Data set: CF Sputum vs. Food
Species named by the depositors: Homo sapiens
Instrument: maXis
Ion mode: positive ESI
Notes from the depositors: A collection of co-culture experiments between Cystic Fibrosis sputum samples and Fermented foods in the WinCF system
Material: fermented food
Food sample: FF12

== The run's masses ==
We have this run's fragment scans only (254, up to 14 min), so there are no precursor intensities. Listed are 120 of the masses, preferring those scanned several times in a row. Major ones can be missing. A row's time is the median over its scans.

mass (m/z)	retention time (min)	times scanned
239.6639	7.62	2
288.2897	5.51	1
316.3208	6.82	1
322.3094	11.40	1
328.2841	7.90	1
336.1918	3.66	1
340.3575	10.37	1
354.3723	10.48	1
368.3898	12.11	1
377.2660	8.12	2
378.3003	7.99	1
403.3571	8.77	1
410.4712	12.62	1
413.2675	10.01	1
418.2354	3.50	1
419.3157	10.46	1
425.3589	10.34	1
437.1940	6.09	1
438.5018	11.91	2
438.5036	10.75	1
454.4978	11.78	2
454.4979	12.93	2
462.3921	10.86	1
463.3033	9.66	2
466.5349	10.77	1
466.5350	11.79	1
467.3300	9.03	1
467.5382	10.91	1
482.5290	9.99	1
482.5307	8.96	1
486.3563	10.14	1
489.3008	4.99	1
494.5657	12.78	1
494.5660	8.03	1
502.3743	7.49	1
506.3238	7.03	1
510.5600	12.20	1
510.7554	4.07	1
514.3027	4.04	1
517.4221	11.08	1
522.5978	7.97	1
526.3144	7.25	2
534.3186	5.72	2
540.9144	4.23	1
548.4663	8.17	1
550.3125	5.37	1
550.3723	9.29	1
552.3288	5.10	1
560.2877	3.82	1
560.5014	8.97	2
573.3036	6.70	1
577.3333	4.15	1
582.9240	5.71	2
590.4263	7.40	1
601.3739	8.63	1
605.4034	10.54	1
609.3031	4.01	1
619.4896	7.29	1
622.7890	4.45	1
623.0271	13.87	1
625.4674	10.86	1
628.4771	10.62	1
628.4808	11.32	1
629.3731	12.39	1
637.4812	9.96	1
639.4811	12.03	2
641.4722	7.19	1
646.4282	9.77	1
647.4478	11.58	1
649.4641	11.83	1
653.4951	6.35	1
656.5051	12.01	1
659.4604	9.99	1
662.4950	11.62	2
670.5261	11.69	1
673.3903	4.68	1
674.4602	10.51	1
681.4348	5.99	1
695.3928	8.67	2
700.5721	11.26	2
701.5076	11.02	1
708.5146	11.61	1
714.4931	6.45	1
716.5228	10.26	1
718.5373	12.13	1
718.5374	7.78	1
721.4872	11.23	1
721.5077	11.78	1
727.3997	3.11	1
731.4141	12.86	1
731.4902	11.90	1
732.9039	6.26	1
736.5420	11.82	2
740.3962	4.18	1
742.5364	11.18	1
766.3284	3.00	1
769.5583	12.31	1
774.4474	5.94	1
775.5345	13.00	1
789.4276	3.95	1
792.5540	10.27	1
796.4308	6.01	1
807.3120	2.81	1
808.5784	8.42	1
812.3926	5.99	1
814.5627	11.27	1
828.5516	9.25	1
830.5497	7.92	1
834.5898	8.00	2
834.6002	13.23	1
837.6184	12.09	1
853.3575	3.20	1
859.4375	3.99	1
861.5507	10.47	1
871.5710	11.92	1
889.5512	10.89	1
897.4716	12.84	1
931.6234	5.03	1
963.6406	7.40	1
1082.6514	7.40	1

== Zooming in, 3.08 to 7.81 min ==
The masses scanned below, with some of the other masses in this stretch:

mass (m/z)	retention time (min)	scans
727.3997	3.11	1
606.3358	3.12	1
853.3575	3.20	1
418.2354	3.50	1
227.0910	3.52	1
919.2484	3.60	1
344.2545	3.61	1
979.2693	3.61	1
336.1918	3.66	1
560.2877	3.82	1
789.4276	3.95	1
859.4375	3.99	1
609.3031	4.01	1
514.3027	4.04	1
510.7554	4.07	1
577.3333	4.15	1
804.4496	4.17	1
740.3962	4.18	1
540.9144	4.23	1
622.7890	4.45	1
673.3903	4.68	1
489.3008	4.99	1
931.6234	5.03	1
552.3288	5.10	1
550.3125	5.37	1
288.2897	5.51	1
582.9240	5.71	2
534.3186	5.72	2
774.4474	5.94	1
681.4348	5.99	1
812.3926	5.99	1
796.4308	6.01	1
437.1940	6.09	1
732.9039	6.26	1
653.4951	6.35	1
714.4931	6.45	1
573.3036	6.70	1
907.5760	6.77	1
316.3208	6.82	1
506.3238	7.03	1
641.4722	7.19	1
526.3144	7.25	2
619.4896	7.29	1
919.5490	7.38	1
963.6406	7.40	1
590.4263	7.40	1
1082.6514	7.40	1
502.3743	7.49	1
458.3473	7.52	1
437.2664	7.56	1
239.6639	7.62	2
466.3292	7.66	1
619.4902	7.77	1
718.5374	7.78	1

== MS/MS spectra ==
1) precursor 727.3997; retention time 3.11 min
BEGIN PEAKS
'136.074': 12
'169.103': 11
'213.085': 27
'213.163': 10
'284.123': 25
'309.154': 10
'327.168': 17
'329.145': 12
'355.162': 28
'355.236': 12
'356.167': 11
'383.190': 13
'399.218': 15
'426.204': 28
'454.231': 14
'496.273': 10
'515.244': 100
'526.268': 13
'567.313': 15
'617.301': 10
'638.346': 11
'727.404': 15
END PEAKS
Formula: undetermined. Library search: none.

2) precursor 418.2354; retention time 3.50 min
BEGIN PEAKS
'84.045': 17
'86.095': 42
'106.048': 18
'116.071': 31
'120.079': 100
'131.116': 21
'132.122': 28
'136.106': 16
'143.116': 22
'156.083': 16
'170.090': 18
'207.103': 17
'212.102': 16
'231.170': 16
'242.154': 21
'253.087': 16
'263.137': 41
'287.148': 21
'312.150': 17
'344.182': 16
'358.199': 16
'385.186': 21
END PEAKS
Small ions: 116.071 C5H10NO2+, 84.045 C4H6NO+. Formula: undetermined. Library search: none.

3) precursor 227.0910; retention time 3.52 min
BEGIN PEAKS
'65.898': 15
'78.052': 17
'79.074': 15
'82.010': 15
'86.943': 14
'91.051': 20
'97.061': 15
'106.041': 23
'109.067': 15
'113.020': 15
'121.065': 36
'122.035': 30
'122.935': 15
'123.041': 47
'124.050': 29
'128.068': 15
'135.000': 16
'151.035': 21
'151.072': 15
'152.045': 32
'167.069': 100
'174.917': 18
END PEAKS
Best ion formula, uncertain: C11H15O5+. Some main peaks are unassigned, so the spectrum may be mixed.

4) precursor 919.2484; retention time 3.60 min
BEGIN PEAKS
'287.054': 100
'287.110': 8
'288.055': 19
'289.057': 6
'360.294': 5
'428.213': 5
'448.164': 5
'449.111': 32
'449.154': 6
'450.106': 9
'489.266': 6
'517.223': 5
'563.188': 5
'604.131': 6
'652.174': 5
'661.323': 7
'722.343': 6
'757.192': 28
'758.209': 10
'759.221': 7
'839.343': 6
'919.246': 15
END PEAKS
Composition C42H47O23+; not identified further.

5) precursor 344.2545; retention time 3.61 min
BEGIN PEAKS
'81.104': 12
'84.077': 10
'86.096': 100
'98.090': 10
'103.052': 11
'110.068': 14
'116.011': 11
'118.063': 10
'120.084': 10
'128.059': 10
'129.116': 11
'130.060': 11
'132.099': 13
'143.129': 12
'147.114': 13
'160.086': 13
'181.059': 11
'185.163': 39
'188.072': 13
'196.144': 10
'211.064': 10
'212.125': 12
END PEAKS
Best ion formula, uncertain: C17H34N3O4+. This spectrum alone may not be enough to confirm it.

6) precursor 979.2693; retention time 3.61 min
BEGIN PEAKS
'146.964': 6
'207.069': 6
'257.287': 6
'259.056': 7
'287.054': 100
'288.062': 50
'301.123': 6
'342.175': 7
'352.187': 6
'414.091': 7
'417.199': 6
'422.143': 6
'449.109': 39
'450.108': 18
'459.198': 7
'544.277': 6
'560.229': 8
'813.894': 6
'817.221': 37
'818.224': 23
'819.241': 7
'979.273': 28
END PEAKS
Best ion formula, uncertain: C44H51O25+. Class: Flavonoids.
Annotated peaks:
- 287.054: C15H11O6+
- 288.062: C15H12O6+•
- 301.123: C21H17O2+
- 417.199: C16H33O12+
- 449.109: C21H21O11+
- 459.198: C32H27O3+
- 817.221: C38H41O20+
- 818.224: C38H42O20+•
- 979.273: precursor

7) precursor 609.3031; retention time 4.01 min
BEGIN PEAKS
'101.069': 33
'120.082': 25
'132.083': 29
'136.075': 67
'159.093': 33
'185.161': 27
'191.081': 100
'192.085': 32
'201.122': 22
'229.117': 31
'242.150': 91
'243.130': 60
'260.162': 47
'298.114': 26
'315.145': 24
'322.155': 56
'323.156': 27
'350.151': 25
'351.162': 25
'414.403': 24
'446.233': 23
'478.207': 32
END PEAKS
Best ion formula, uncertain: C31H41N6O7+.
Annotated peaks:
- 120.082: C8H10N+
- 136.075: C6H8N4+•
- 191.081: C10H11N2O2+
- 229.117: C8H15N5O3+•
- 242.150: C11H20N3O3+
- 243.130: C6H19N4O6+
- 298.114: C11H16N5O5+
- 322.155: C19H20N3O2+
- 350.151: C20H20N3O3+
- 351.162: C11H23N6O7+
- 478.207: C25H28N5O5+

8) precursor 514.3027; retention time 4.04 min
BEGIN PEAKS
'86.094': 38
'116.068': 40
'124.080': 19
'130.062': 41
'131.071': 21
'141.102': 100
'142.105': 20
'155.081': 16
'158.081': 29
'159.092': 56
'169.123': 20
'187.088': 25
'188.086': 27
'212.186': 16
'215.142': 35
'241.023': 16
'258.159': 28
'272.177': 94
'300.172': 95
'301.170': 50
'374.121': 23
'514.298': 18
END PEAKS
Best ion formula, uncertain: C27H40N5O5+.
Candidates for C27H39N5O5 [M+H]+, with the chance of each:
- 4% CC(C)CC(N)C(=O)NC(Cc1c[nH]c2ccccc12)C(=O)NC(C(=O)N1CCCC1C(=O)O)C(C)C (in silico)
- 3% CC(C)CC(NC(=O)C(N)Cc1c[nH]c2ccccc12)C(=O)NC(C(=O)N1CCCC1C(=O)O)C(C)C (in silico)
- 3% CCC(C)C(N)C(=O)NC(Cc1c[nH]c2ccccc12)C(=O)NC(C(=O)N1CCCC1C(=O)O)C(C)C (in silico)
- 3% CCC(C)C(NC(=O)C(N)Cc1c[nH]c2ccccc12)C(=O)NC(C(=O)N1CCCC1C(=O)O)C(C)C (in silico)
- 87% none of these
Annotated peaks:
- 130.062: C4H8N3O2+
- 131.071: C6H11O3+
- 141.102: C7H13N2O+
- 155.081: C7H11N2O2+
- 158.081: C7H12NO3+
- 159.092: C10H11N2+
- 169.123: C10H17O2+
- 215.142: C13H17N3+•
- 300.172: C17H22N3O2+
- 514.298: precursor

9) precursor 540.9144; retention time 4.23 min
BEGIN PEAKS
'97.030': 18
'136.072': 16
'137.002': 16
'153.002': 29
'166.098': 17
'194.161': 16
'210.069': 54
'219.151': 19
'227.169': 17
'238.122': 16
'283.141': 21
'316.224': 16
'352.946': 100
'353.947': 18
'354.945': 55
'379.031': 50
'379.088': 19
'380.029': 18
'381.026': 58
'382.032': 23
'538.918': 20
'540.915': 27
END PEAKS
Small ions: 166.098 C8H12N3O+. Formula: undetermined. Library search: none.

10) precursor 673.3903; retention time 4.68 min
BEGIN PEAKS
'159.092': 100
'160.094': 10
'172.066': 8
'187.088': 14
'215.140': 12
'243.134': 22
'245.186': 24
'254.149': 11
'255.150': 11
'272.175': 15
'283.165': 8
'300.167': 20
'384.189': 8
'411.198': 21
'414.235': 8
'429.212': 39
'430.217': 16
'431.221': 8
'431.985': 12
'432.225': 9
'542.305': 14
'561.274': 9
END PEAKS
Best ion formula, uncertain: C34H53N6O8+.
Annotated peaks:
- 159.092: C10H11N2+
- 187.088: C11H11N2O+
- 215.140: C10H19N2O3+
- 243.134: C11H19N2O4+
- 245.186: C12H25N2O3+
- 255.150: C16H19N2O+
- 384.189: C16H26N5O6+
- 411.198: C17H27N6O6+
- 414.235: C18H32N5O6+
- 429.212: C22H29N4O5+
- 432.225: C21H30N5O5+
- 542.305: C33H40N3O4+

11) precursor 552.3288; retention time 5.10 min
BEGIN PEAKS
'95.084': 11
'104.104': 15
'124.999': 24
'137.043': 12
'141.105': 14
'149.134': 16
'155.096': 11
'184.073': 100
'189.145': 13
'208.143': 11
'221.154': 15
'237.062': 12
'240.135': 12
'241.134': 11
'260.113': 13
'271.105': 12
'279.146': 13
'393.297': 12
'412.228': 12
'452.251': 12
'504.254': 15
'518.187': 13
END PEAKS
Best ion formula, uncertain: C26H51NO9P+.
Annotated peaks:
- 124.999: C2H6O4P+
- 149.134: C11H17+
- 221.154: C14H21O2+
- 240.135: C9H23NO4P+
- 260.113: C11H18NO6+
- 271.105: C12H17NO6+•
- 279.146: C15H21NO4+•

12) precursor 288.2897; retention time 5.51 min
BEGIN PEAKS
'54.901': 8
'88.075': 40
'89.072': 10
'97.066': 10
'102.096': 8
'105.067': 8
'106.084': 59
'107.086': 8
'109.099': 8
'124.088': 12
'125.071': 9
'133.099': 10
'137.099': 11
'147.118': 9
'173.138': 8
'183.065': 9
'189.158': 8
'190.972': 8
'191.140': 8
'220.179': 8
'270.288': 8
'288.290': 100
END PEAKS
Best ion formula, uncertain: C17H38NO2+.

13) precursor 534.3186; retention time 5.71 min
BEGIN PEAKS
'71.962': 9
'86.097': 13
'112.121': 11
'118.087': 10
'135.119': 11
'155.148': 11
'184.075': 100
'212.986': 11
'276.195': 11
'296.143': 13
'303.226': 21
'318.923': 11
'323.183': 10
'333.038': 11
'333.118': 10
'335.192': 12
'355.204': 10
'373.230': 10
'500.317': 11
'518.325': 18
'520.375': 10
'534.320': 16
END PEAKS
Best ion formula, uncertain: C26H49NO8P+.

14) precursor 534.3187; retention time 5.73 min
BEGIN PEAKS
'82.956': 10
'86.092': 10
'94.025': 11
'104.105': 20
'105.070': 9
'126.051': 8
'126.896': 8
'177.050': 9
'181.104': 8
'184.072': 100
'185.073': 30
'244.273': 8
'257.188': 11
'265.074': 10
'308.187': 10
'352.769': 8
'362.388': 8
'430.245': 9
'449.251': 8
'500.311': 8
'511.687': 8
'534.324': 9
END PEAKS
Composition C26H49NO8P+; not identified further. This scan alone may not settle the call.

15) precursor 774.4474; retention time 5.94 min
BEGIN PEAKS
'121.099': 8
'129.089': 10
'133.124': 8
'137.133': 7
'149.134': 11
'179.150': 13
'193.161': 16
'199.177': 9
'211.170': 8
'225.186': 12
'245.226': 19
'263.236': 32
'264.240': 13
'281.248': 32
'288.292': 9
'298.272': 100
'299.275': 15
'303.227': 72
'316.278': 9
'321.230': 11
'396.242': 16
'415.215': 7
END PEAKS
Small ions: 149.134 C11H17+, 137.133 C10H17+. Formula: undetermined. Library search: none.

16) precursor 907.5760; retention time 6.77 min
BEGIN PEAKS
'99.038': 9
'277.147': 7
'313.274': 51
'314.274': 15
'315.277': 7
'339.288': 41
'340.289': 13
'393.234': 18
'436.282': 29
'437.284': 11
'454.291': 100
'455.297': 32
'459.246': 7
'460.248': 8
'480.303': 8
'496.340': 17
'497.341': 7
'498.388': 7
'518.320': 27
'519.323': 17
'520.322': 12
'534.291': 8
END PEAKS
Best ion formula, uncertain: C42H89N2O14P2+.
Annotated peaks:
- 313.274: C19H37O3+
- 436.282: C21H43NO6P+
- 519.323: C23H53O8P2+

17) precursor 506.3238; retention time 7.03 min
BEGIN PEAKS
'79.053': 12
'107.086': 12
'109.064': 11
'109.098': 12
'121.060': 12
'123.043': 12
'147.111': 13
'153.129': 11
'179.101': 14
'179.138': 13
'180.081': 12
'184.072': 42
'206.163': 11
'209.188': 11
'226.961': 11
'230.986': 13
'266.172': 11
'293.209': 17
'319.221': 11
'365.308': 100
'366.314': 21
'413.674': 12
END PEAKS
Level 4: C25H49NO7P+.
Annotated peaks:
- 107.086: C8H11+
- 180.081: C13H10N+

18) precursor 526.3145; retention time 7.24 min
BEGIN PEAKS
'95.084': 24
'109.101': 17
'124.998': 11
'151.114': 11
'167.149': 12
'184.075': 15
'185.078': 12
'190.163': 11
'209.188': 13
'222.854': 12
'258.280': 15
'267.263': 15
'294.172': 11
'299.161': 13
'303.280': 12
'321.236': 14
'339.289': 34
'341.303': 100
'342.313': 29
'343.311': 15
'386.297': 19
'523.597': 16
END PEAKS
Best ion formula, uncertain: C24H49NO9P+. This scan alone may not settle the call.

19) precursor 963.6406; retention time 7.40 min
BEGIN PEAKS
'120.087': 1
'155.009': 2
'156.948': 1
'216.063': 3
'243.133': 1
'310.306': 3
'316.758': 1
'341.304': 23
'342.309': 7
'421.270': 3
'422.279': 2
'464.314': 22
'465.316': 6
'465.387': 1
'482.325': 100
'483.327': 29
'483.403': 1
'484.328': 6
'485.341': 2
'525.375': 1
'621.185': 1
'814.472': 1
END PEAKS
Composition C46H97N2O14P2+; not identified further. Class: Glycerophospholipids.
Annotated peaks:
- 341.304: C21H41O3+
- 464.314: C23H47NO6P+

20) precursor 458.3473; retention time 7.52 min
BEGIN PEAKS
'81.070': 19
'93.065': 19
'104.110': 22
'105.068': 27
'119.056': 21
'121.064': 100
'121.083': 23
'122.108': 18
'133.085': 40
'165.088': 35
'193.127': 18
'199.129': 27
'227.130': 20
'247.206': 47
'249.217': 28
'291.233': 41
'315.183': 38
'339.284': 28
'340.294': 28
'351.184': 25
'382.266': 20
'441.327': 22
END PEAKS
Best ion formula, uncertain: C25H48NO6+.

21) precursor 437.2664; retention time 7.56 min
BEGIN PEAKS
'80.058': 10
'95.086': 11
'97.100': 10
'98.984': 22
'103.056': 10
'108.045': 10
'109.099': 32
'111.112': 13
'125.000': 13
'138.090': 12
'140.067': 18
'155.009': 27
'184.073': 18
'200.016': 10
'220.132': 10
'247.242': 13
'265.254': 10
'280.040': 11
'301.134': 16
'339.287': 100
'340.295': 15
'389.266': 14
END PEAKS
Composition C21H42O7P+; not identified further.

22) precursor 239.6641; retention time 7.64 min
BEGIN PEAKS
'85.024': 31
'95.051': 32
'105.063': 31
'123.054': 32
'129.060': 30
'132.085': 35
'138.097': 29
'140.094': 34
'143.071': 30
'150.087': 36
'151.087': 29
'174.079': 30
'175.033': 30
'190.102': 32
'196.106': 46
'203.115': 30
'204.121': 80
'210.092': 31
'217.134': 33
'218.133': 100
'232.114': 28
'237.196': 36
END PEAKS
Formula: undetermined. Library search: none.

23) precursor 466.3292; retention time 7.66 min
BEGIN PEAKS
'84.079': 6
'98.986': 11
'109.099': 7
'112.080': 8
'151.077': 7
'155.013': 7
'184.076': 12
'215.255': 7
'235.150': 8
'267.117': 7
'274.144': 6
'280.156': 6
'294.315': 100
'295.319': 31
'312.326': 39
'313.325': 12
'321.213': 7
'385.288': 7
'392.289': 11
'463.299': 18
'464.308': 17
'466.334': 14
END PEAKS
Composition C23H49NO6P+; not identified further. Class: Glycerophospholipids.
Annotated peaks:
- 294.315: C20H40N+
- 312.326: C20H42NO+
- 385.288: C22H42O3P+
- 466.334: precursor

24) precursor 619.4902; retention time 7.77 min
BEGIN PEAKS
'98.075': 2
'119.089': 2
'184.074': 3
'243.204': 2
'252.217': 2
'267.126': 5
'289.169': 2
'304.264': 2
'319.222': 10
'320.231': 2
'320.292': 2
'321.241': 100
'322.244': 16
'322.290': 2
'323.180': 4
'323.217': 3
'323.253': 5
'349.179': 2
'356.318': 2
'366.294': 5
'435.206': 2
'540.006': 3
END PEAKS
Best ion formula, uncertain: C36H68NaO6+.
Annotated peaks:
- 321.241: C18H34NaO3+

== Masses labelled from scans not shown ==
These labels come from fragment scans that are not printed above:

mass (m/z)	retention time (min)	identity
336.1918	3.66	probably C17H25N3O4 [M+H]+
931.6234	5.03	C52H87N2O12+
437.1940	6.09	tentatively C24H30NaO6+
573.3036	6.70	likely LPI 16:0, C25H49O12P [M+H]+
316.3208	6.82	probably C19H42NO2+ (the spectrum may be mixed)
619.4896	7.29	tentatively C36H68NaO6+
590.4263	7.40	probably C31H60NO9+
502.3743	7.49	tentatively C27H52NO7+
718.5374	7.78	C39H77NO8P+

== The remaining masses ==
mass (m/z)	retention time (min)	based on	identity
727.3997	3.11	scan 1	unlabelled
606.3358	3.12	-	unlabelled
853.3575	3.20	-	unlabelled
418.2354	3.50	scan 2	unlabelled
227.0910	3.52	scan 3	tentatively C11H15O5+ (the spectrum may be mixed)
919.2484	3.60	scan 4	probably C42H47O23+
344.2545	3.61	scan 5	tentatively C17H34N3O4+
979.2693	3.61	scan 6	tentatively C44H51O25+
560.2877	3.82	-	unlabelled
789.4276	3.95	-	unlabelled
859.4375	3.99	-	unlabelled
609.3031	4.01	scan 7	tentatively C31H41N6O7+
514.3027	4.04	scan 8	tentatively C27H40N5O5+
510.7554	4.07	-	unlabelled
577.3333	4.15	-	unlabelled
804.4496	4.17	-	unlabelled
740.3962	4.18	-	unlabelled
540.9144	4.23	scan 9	unlabelled
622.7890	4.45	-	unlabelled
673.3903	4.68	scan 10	tentatively C34H53N6O8+
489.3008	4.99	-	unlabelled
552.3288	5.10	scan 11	tentatively C26H51NO9P+
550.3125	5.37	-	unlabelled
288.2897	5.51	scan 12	tentatively C17H38NO2+
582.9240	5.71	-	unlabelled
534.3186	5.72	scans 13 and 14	tentatively C26H49NO8P+
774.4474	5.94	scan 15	unlabelled
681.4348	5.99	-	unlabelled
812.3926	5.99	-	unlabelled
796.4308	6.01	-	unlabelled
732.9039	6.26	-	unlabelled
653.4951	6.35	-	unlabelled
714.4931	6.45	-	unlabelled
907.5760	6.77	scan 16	tentatively C42H89N2O14P2+
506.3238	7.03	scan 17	C25H49NO7P+
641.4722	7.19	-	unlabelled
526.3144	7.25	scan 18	tentatively C24H49NO9P+
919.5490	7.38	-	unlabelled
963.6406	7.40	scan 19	C46H97N2O14P2+
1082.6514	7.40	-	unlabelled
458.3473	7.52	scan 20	tentatively C25H48NO6+
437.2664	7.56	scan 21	probably C21H42O7P+
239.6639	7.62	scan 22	unlabelled
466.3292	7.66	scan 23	C23H49NO6P+
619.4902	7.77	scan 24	tentatively C36H68NaO6+